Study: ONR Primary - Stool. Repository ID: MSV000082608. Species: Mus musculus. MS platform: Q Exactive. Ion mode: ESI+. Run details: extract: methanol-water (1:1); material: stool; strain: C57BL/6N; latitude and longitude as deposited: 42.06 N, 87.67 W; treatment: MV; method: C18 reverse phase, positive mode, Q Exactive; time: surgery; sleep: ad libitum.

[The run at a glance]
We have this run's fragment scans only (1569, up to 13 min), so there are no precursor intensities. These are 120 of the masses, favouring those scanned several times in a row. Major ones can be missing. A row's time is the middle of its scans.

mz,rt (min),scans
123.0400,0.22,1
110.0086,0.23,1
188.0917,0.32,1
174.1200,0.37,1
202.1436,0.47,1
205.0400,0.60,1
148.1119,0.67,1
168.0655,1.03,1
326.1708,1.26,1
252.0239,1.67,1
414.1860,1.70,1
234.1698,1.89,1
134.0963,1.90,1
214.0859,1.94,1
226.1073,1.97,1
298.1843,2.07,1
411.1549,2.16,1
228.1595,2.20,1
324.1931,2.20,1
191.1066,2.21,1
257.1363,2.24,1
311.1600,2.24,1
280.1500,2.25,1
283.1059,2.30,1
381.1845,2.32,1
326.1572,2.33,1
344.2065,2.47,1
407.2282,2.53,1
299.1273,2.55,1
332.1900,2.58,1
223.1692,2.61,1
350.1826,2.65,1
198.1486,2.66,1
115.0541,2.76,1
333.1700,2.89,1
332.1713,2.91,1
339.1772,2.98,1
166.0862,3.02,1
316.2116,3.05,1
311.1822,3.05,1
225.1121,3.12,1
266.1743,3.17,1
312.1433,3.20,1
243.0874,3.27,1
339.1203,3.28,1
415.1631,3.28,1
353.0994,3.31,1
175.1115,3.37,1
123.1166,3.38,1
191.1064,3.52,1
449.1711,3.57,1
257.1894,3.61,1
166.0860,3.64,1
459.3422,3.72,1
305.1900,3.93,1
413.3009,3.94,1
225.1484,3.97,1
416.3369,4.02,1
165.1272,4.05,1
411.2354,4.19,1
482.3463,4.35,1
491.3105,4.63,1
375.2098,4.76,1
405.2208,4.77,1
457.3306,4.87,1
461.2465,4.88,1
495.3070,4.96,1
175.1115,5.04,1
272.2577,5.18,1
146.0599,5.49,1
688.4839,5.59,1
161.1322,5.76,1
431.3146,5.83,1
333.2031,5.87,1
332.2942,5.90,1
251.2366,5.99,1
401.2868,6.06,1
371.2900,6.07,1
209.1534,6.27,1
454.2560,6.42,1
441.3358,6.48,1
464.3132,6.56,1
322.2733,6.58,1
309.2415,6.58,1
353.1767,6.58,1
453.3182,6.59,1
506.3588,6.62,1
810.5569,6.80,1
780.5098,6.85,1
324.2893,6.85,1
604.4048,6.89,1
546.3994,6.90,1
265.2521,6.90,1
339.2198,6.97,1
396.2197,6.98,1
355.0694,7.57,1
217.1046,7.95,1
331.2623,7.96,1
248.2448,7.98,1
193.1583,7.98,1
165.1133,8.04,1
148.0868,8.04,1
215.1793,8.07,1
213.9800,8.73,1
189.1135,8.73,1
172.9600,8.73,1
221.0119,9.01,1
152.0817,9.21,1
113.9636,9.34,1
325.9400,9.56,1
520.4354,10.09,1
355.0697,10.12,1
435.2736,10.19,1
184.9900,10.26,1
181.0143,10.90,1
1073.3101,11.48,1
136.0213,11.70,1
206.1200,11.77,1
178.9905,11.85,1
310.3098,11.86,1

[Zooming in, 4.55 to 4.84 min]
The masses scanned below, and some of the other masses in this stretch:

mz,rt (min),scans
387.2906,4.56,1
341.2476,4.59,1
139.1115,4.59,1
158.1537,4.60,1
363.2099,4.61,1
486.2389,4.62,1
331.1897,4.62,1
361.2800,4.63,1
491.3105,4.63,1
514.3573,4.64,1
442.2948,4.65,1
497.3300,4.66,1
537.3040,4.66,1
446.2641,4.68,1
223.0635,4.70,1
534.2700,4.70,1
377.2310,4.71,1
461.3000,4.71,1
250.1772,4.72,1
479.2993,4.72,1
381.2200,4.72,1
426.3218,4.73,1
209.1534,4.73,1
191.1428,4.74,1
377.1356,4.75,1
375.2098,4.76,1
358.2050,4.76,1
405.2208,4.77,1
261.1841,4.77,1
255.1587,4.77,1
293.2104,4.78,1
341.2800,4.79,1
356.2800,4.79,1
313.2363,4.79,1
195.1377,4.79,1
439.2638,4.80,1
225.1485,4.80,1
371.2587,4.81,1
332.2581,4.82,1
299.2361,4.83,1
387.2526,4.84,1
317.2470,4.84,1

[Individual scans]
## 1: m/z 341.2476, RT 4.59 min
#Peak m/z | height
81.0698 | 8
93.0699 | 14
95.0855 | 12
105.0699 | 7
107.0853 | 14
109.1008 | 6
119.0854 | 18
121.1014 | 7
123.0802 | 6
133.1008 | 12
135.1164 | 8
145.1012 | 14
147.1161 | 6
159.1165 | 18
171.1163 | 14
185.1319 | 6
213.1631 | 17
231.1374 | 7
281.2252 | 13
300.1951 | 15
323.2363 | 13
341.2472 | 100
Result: Ion C23H33O2+, likely [M+H-2H2O]+ of C23H36O4; structure open. Estimated probability 0.81.
Peak assignments: 341.2472 C23H33O2+ precursor; 323.2363 C23H31O+; 281.2252 C21H29+; 231.1374 C15H19O2+; 213.1631 C16H21+; 185.1319 C14H17+; 171.1163 C13H15+; 159.1165 C12H15+; 147.1161 C11H15+; 145.1012 C11H13+; 135.1164 C10H15+; 133.1008 C10H13+; 123.0802 C8H11O+; 121.1014 C9H13+; 119.0854 C9H11+; 109.1008 C8H13+; 107.0853 C8H11+; 105.0699 C8H9+; 95.0855 C7H11+; 93.0699 C7H9+; 81.0698 C6H9+
Candidates for C23H36O4 [M+H-2H2O]+, with the chance of each: CC(CC(=O)O)C1CCC2C3C=CC4CC(O)CCC4(C)C3CC(O)C12C (0.08); CC(CC(=O)O)C1C=CC2C3C(O)CC4CC(O)CCC4(C)C3CCC12C (in silico) (0.03); something else (0.89)

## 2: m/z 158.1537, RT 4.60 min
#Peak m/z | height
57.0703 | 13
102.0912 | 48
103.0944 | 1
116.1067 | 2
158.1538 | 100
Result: Ion C9H20NO+, likely [M+H]+ of C9H19NO; structure open. Estimated probability 0.98.
Peak assignments: 158.1538 C9H20NO+ precursor; 102.0912 C5H12NO+; 57.0703 C4H9+

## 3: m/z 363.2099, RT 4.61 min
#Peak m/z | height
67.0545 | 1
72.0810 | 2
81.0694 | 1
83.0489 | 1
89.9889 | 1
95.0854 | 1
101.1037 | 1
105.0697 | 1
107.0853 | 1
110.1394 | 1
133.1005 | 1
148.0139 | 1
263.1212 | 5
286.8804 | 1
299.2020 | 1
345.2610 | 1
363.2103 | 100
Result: Formula candidates: C20H31N2O2S+ 0.56. The first would be C20H30N2O2S as [M+H]+. Assuming C20H31N2O2S+: fragments: 263.1212 C14H19N2OS+, 133.1005 C10H13+, 107.0853 C8H11+, 105.0697 C8H9+, 95.0854 C7H11+, 83.0489 C5H7O+, 81.0694 C6H9+, 72.0810 C4H10N+, 67.0545 C5H7+.

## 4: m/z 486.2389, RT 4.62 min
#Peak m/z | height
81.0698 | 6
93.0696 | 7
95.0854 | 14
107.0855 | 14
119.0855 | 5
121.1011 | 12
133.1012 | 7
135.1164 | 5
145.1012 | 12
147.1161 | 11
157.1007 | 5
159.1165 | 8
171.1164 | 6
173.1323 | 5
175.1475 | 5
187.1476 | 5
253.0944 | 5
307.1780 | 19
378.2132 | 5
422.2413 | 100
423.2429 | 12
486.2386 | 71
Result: Small ions: 173.1323 C13H17+, 171.1164 C13H15+, 159.1165 C12H15+, 147.1161 C11H15+, 145.1012 C11H13+, 133.1012 C10H13+, 121.1011 C9H13+, 119.0855 C9H11+, 107.0855 C8H11+, 95.0854 C7H11+, 93.0696 C7H9+, 81.0698 C6H9+. Formula candidates: C24H37N3NaO4S+ 0.08.

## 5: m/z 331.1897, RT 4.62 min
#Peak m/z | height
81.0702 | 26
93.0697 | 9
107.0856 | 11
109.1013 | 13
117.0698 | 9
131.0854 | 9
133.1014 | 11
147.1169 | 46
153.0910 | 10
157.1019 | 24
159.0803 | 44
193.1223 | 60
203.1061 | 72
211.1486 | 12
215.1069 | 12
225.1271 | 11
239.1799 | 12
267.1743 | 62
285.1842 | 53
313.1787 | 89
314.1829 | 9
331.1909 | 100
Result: The ion is C20H27O4+. Estimated probability 1.00.
Peak assignments: 331.1909 C20H27O4+ precursor; 313.1787 C20H25O3+; 285.1842 C19H25O2+; 267.1743 C19H23O+; 239.1799 C18H23+; 225.1271 C16H17O+; 215.1069 C14H15O2+; 211.1486 C16H19+; 203.1061 C13H15O2+; 193.1223 C12H17O2+; 159.0803 C11H11O+; 157.1019 C12H13+; 153.0910 C9H13O2+; 147.1169 C11H15+; 133.1014 C10H13+; 131.0854 C10H11+; 117.0698 C9H9+; 109.1013 C8H13+; 107.0856 C8H11+; 93.0697 C7H9+; 81.0702 C6H9+

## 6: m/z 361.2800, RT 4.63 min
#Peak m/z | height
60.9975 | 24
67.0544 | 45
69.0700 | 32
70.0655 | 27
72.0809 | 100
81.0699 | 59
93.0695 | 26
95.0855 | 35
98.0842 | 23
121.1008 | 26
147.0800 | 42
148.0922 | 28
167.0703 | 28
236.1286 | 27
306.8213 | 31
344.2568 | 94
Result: Small ions: 121.1008 C9H13+, 95.0855 C7H11+, 93.0695 C7H9+, 81.0699 C6H9+, 72.0809 C4H10N+, 70.0655 C4H8N+, 69.0700 C5H9+, 67.0544 C5H7+. Often a marker: 70.0655 (proline immonium); isomers are possible.

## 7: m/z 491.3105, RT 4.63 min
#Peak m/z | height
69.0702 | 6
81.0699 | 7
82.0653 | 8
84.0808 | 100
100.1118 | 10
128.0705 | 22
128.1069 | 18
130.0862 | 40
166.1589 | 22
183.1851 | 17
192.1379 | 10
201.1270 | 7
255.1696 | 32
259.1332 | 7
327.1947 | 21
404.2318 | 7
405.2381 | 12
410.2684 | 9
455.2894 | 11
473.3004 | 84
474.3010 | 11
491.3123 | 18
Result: Best ion formula, uncertain: C27H43N2O6+. Estimated probability 0.77.
Peak assignments: 491.3123 C27H43N2O6+ precursor; 473.3004 C27H41N2O5+; 455.2894 C27H39N2O4+; 410.2684 C26H36NO3+; 405.2381 C22H33N2O5+; 327.1947 C21H27O3+; 259.1332 C16H19O3+; 255.1696 C13H23N2O3+; 201.1270 C14H17O+; 192.1379 C12H18NO+; 183.1851 C11H23N2+; 166.1589 C11H20N+; 130.0862 C6H12NO2+; 128.1069 C7H14NO+; 128.0705 C6H10NO2+; 100.1118 C6H14N+; 84.0808 C5H10N+; 82.0653 C5H8N+; 81.0699 C6H9+; 69.0702 C5H9+

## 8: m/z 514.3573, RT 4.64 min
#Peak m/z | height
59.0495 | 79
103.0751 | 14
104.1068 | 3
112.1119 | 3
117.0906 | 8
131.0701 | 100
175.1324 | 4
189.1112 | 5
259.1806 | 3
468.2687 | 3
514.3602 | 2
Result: Ion C24H52NO10+, likely [M+NH4]+ of C24H48O10; structure open. Estimated probability 0.98.
Peak assignments: 514.3602 C24H52NO10+ precursor; 189.1112 C9H17O4+; 131.0701 C6H11O3+; 117.0906 C6H13O2+; 103.0751 C5H11O2+; 59.0495 C3H7O+
Candidates for C24H48O10 [M+NH4]+, with the chance of each: CC(O)COC(C)COC(C)COC(C)COC(C)COC(C)COC(C)COC(C)C(=O)O (in silico) (0.16); CC(O)COC(C)COC(C)COC(C)C(=O)OC(C)COC(C)COC(C)COC(C)CO (0.08); CC(O)COC(C)COC(C)COC(C)COC(C)COC(C)COC(C)COCCC(=O)O (0.04); something else (0.72)

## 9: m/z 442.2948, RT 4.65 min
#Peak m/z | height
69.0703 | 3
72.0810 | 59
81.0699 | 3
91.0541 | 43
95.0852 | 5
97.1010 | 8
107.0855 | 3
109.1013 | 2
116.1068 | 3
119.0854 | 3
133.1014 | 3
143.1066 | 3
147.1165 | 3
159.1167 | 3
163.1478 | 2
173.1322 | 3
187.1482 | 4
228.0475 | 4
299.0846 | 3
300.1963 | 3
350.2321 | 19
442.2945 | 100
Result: Best ion formula, uncertain: C27H40NO4+. Estimated probability 0.74.
Peak assignments: 442.2945 C27H40NO4+ precursor; 350.2321 C20H32NO4+; 300.1963 C19H26NO2+; 187.1482 C14H19+; 173.1322 C13H17+; 159.1167 C12H15+; 147.1165 C11H15+; 143.1066 C8H15O2+; 133.1014 C10H13+; 119.0854 C9H11+; 116.1068 C6H14NO+; 107.0855 C8H11+; 97.1010 C7H13+; 95.0852 C7H11+; 91.0541 C7H7+; 81.0699 C6H9+; 72.0810 C4H10N+; 69.0703 C5H9+
Candidates for C27H40NO4 [M]+, with the chance of each: CC(C)(CC(C)(C)c1ccc(OCCOCC[N+](C)(C)Cc2ccccc2)cc1)C(=O)O (in silico) (0.12); something else (0.88)

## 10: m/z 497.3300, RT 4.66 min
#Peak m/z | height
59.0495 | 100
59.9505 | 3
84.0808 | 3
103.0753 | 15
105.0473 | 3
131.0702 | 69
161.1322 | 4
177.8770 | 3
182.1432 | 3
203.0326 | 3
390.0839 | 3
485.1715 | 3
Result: Comes out with scan 8, and together they fit one molecule, C24H48O10, as [M+NH4]+ there and [M+H]+ here. So this ion is probably C24H49O10+.
Peak assignments: 131.0702 C6H11O3+; 103.0753 C5H11O2+; 59.0495 C3H7O+
Candidates for C24H48O10 [M+H]+, with the chance of each: CC(O)COC(C)COC(C)COC(C)COC(C)COC(C)COC(C)COC(C)C(=O)O (in silico) (0.18); CC(O)COC(C)COC(C)COC(C)C(=O)OC(C)COC(C)COC(C)COC(C)CO (0.05); CC(O)COC(C)COC(C)COC(C)COC(C)COC(C)COC(C)COCCC(=O)O (0.04); something else (0.73)

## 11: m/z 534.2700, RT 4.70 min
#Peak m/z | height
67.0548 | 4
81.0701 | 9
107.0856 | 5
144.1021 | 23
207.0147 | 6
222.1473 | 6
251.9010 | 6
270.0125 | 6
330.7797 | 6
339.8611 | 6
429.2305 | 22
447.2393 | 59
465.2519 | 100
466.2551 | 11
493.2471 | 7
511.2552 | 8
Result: Small ions: 144.1021 C7H14NO2+, 107.0856 C8H11+, 81.0701 C6H9+.

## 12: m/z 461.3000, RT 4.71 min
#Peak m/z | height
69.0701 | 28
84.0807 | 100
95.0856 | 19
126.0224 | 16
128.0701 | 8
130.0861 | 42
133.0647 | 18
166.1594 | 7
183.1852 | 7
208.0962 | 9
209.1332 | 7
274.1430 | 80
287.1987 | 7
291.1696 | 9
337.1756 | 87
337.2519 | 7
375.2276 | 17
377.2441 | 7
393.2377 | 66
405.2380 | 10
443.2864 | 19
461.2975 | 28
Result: Ion C26H41N2O5+, likely [M+H]+ of C26H40N2O5; structure open. Estimated probability 0.86.
Peak assignments: 461.2975 C26H41N2O5+ precursor; 405.2380 C22H33N2O5+; 393.2377 C21H33N2O5+; 377.2441 C21H33N2O4+; 375.2276 C21H31N2O4+; 337.2519 C24H33O+; 337.1756 C17H25N2O5+; 291.1696 C16H23N2O3+; 274.1430 C16H20NO3+; 209.1332 C16H17+; 208.0962 C11H14NO3+; 183.1852 C11H23N2+; 166.1594 C11H20N+; 133.0647 C9H9O+; 130.0861 C6H12NO2+; 128.0701 C6H10NO2+; 95.0856 C7H11+; 84.0807 C5H10N+; 69.0701 C5H9+

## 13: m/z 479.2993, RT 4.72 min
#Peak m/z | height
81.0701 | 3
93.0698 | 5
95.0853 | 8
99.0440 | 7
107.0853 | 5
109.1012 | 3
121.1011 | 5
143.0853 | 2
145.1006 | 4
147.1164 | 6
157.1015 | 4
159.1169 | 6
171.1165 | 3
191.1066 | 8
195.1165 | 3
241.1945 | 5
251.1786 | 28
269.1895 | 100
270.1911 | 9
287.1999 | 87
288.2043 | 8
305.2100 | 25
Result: The ion is C27H43O7+. Estimated probability 1.00.
Peak assignments: 305.2100 C19H29O3+; 287.1999 C19H27O2+; 269.1895 C19H25O+; 251.1786 C19H23+; 241.1945 C18H25+; 191.1066 C12H15O2+; 159.1169 C12H15+; 157.1015 C12H13+; 147.1164 C11H15+; 145.1006 C11H13+; 121.1011 C9H13+; 107.0853 C8H11+; 99.0440 C5H7O2+; 95.0853 C7H11+; 93.0698 C7H9+

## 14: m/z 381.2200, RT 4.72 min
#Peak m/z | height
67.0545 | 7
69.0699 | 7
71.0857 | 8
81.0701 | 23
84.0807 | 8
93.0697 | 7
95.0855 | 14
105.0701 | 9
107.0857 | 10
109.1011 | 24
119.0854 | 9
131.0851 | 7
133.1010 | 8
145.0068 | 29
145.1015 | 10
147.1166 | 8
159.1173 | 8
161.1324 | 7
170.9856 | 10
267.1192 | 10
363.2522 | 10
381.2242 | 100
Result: Formula candidates: C20H33N2O3S+ 0.52. The first would be C20H32N2O3S as [M+H]+. Assuming C20H33N2O3S+: peaks explained: 267.1192 C18H19S+, 170.9856 C5H3N2O3S+, 161.1324 C12H17+, 159.1173 C12H15+, 147.1166 C11H15+, 145.1015 C11H13+, 145.0068 C4H5N2O2S+, 133.1010 C10H13+, 131.0851 C10H11+, 119.0854 C9H11+, 109.1011 C8H13+, 107.0857 C8H11+, 105.0701 C8H9+, 95.0855 C7H11+, 93.0697 C7H9+, 84.0807 C5H10N+, 81.0701 C6H9+, 71.0857 C5H11+, 69.0699 C5H9+, 67.0545 C5H7+.

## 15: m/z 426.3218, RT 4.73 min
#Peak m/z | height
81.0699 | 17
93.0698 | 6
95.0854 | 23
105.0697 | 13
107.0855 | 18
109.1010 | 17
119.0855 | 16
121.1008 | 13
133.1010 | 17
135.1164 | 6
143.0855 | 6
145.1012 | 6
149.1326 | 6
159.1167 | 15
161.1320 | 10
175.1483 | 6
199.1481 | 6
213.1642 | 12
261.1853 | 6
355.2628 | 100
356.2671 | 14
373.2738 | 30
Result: C24H40O5, [M+NH4]+: cholic acid or an isomer (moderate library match). CC(CCC(=O)O)C1CCC2C3C(O)CC4CC(O)CCC4(C)C3CC(O)C12C.
Peak assignments: 373.2738 C24H37O3+; 355.2628 C24H35O2+; 213.1642 C16H21+; 199.1481 C15H19+; 161.1320 C12H17+; 159.1167 C12H15+; 145.1012 C11H13+; 143.0855 C11H11+; 133.1010 C10H13+; 121.1008 C9H13+; 119.0855 C9H11+; 109.1010 C8H13+; 107.0855 C8H11+; 105.0697 C8H9+; 95.0854 C7H11+; 93.0698 C7H9+; 81.0699 C6H9+

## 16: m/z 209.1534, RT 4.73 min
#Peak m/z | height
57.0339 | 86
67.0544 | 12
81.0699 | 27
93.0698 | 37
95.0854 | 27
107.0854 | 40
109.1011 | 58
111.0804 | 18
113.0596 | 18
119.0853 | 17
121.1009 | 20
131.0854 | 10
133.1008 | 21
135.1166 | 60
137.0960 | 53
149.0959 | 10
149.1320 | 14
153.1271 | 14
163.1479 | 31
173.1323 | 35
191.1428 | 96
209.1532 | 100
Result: The ion is C13H21O2+. Estimated probability 1.00.
Peak assignments: 209.1532 C13H21O2+ precursor; 191.1428 C13H19O+; 173.1323 C13H17+; 163.1479 C12H19+; 153.1271 C10H17O+; 149.1320 C11H17+; 149.0959 C10H13O+; 137.0960 C9H13O+; 135.1166 C10H15+; 133.1008 C10H13+; 131.0854 C10H11+; 121.1009 C9H13+; 119.0853 C9H11+; 113.0596 C6H9O2+; 111.0804 C7H11O+; 109.1011 C8H13+; 107.0854 C8H11+; 95.0854 C7H11+; 93.0698 C7H9+; 81.0699 C6H9+; 67.0544 C5H7+; 57.0339 C3H5O+

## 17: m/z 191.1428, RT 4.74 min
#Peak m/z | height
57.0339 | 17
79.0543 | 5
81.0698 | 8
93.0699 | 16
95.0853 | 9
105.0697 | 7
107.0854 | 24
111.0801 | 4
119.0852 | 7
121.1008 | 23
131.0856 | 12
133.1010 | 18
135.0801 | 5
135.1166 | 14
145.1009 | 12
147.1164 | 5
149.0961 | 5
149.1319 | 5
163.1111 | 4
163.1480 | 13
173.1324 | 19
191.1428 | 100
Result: The ion is C13H19O+. Estimated probability 1.00.
Peak assignments: 191.1428 C13H19O+ precursor; 173.1324 C13H17+; 163.1480 C12H19+; 163.1111 C11H15O+; 149.1319 C11H17+; 149.0961 C10H13O+; 147.1164 C11H15+; 145.1009 C11H13+; 135.1166 C10H15+; 135.0801 C9H11O+; 133.1010 C10H13+; 131.0856 C10H11+; 121.1008 C9H13+; 119.0852 C9H11+; 111.0801 C7H11O+; 107.0854 C8H11+; 105.0697 C8H9+; 95.0853 C7H11+; 93.0699 C7H9+; 81.0698 C6H9+; 79.0543 C6H7+; 57.0339 C3H5O+

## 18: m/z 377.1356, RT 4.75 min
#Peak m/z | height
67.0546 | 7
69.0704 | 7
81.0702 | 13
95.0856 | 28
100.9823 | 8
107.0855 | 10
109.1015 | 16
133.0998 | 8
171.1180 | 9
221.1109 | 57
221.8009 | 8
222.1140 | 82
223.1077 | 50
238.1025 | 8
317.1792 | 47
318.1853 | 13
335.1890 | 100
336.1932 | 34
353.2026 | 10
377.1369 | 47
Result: The ion is C21H22NaO5+. A better scan would help confirm this.

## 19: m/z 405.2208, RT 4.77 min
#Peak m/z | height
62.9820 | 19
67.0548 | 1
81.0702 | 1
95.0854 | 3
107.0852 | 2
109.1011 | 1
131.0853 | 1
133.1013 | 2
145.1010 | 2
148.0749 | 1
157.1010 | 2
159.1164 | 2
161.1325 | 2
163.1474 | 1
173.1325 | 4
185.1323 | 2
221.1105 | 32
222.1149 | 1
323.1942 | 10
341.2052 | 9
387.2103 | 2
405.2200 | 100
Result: Losses from the precursor: CH2O2 + H2O to 341.2052. Small ions: 173.1325 C13H17+, 161.1325 C12H17+, 159.1164 C12H15+, 157.1010 C12H13+, 145.1010 C11H13+, 133.1013 C10H13+, 107.0852 C8H11+, 95.0854 C7H11+.

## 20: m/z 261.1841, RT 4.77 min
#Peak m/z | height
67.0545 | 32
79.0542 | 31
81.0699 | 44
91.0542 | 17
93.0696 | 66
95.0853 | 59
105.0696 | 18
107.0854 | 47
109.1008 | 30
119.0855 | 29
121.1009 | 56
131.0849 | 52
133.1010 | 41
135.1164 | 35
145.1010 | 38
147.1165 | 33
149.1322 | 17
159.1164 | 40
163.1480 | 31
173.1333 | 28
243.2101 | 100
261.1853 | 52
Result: The ion is C17H25O2+. Estimated probability 1.00.
Peak assignments: 261.1853 C17H25O2+ precursor; 163.1480 C12H19+; 159.1164 C12H15+; 149.1322 C11H17+; 147.1165 C11H15+; 145.1010 C11H13+; 135.1164 C10H15+; 133.1010 C10H13+; 131.0849 C10H11+; 121.1009 C9H13+; 119.0855 C9H11+; 109.1008 C8H13+; 107.0854 C8H11+; 105.0696 C8H9+; 95.0853 C7H11+; 93.0696 C7H9+; 91.0542 C7H7+; 81.0699 C6H9+; 79.0542 C6H7+; 67.0545 C5H7+

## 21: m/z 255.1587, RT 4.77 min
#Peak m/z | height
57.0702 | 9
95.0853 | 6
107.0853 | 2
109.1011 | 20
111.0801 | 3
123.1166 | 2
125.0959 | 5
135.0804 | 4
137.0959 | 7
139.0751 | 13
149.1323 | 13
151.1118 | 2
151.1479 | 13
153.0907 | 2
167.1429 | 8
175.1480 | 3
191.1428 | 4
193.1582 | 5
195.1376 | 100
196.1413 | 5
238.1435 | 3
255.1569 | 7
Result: The ion is C14H23O4+. Estimated probability 0.99.
Peak assignments: 255.1569 C14H23O4+ precursor; 195.1376 C12H19O2+; 193.1582 C13H21O+; 167.1429 C11H19O+; 151.1479 C11H19+; 149.1323 C11H17+; 139.0751 C8H11O2+; 137.0959 C9H13O+; 125.0959 C8H13O+; 109.1011 C8H13+; 95.0853 C7H11+; 57.0702 C4H9+

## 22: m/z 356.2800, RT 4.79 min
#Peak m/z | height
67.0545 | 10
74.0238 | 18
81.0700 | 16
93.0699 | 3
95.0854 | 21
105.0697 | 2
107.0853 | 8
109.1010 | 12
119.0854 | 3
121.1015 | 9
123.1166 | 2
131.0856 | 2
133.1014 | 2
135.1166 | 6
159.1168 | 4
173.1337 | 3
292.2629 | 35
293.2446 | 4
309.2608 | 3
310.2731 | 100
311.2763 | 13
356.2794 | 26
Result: Ion C20H38NO4+, likely [M+H]+ of C20H37NO4; structure open. A better scan would help confirm this. Estimated probability 0.73.
Peak assignments: 356.2794 C20H38NO4+ precursor; 310.2731 C19H36NO2+; 292.2629 C19H34NO+; 135.1166 C10H15+; 121.1015 C9H13+; 109.1010 C8H13+; 107.0853 C8H11+; 95.0854 C7H11+; 81.0700 C6H9+; 74.0238 C2H4NO2+; 67.0545 C5H7+

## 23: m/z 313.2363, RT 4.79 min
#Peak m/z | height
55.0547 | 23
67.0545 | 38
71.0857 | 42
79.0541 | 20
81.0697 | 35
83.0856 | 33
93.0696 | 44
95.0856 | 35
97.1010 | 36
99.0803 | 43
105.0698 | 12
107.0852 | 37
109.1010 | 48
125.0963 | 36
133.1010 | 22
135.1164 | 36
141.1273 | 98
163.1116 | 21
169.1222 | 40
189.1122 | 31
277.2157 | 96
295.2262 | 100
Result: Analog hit: FA 18:1;O2 | [M+H-H2O]+ | delta +15.9949 | +O. 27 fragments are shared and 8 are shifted. Ion formula C18H33O4+. The formula is firmer than the structure.
Peak assignments: 295.2262 C18H31O3+; 277.2157 C18H29O2+; 189.1122 C9H17O4+; 169.1222 C10H17O2+; 163.1116 C11H15O+; 135.1164 C10H15+; 133.1010 C10H13+; 125.0963 C8H13O+; 109.1010 C8H13+; 107.0852 C8H11+; 105.0698 C8H9+; 99.0803 C6H11O+; 97.1010 C7H13+; 95.0856 C7H11+; 93.0696 C7H9+; 83.0856 C6H11+; 81.0697 C6H9+; 79.0541 C6H7+; 71.0857 C5H11+; 67.0545 C5H7+; 55.0547 C4H7+

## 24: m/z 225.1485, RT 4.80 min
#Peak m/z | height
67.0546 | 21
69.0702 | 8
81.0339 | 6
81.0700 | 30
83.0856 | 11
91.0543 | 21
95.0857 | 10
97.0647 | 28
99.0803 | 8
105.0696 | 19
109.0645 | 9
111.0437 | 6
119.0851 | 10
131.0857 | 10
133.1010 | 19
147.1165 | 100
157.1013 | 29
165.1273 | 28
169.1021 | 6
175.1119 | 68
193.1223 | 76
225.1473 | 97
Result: Ion C13H21O3+, likely [M+H]+ of C13H20O3; structure open. Estimated probability 0.75.
Peak assignments: 225.1473 C13H21O3+ precursor; 193.1223 C12H17O2+; 175.1119 C12H15O+; 165.1273 C11H17O+; 157.1013 C12H13+; 147.1165 C11H15+; 133.1010 C10H13+; 131.0857 C10H11+; 119.0851 C9H11+; 111.0437 C6H7O2+; 109.0645 C7H9O+; 105.0696 C8H9+; 99.0803 C6H11O+; 97.0647 C6H9O+; 95.0857 C7H11+; 91.0543 C7H7+; 83.0856 C6H11+; 81.0700 C6H9+; 81.0339 C5H5O+; 69.0702 C5H9+; 67.0546 C5H7+
Candidates for C13H20O3 [M+H]+, with the chance of each: Methyl jasmonate, CCC=CCC1C(=O)CCC1CC(=O)OC (0.06); methyl 7-(5-oxocyclopenten-1-yl)heptanoate, COC(=O)CCCCCCC1=CCCC1=O (0.06); something else (0.88)

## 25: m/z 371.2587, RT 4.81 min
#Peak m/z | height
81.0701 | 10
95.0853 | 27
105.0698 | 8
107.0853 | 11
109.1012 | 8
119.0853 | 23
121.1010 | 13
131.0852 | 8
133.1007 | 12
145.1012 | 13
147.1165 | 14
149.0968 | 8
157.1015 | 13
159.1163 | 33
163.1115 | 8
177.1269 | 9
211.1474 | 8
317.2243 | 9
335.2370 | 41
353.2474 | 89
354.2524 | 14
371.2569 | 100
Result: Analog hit: a known compound | CC(CCC(=O)O)C1CCC2C3C(O)CC4CC(=O)CCC4(C)C3CCC12C | [M+H-H2O]+ | delta -2.0157 | -H2. 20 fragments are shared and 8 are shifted. Ion formula C24H35O3+. The formula is firmer than the structure.
Peak assignments: 371.2569 C24H35O3+ precursor; 353.2474 C24H33O2+; 335.2370 C24H31O+; 211.1474 C16H19+; 177.1269 C12H17O+; 163.1115 C11H15O+; 159.1163 C12H15+; 157.1015 C12H13+; 147.1165 C11H15+; 145.1012 C11H13+; 133.1007 C10H13+; 131.0852 C10H11+; 121.1010 C9H13+; 119.0853 C9H11+; 109.1012 C8H13+; 107.0853 C8H11+; 105.0698 C8H9+; 95.0853 C7H11+

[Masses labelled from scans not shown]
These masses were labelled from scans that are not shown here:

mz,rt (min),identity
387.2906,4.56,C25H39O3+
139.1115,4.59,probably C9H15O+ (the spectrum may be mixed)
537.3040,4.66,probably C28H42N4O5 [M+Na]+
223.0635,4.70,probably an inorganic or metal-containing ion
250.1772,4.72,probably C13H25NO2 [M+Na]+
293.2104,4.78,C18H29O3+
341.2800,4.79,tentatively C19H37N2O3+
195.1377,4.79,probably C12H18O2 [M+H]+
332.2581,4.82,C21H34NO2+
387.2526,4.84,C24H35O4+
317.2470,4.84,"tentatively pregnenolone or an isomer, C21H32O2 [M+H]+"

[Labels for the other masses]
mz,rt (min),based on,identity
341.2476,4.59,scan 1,probably C23H36O4 [M+H-2H2O]+
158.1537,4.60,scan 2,probably C9H19NO [M+H]+
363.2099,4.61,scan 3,unknown
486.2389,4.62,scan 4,unknown
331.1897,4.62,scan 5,C20H27O4+
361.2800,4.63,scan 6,unknown
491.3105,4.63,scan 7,tentatively C27H43N2O6+
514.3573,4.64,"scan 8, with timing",probably [M+NH4]+ of the molecule that gives 497.3300 (C24H48O10)
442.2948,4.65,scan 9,tentatively C27H40NO4+
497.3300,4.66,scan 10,probably C24H48O10 [M+H]+
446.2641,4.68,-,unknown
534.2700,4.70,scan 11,unknown
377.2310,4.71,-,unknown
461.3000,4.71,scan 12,probably C26H40N2O5 [M+H]+
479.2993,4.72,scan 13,C27H43O7+
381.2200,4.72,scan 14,unknown
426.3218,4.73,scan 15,"tentatively cholic acid or an isomer, C24H40O5 [M+NH4]+"
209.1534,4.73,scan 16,C13H21O2+
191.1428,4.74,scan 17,C13H19O+
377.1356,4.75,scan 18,probably C21H22NaO5+
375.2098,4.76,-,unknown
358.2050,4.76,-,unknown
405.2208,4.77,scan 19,unknown
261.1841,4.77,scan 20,C17H25O2+
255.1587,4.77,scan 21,C14H23O4+
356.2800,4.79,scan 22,probably C20H37NO4 [M+H]+
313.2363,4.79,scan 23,C18H33O4+
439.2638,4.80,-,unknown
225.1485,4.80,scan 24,probably C13H20O3 [M+H]+
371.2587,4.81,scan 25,C24H35O3+
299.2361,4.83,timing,probably [M+H-H2O]+ of the molecule that gives 317.2470 (tentatively pregnenolone or an isomer)

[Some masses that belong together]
- At 4.66 min, 2 masses probably come from one molecule, C24H48O10: 497.3300 [M+H]+ and 514.3573 [M+NH4]+.
- At 4.84 min, 2 masses probably come from one molecule, tentatively pregnenolone or an isomer (C21H32O2): 317.2470 [M+H]+ and 299.2361 [M+H-H2O]+.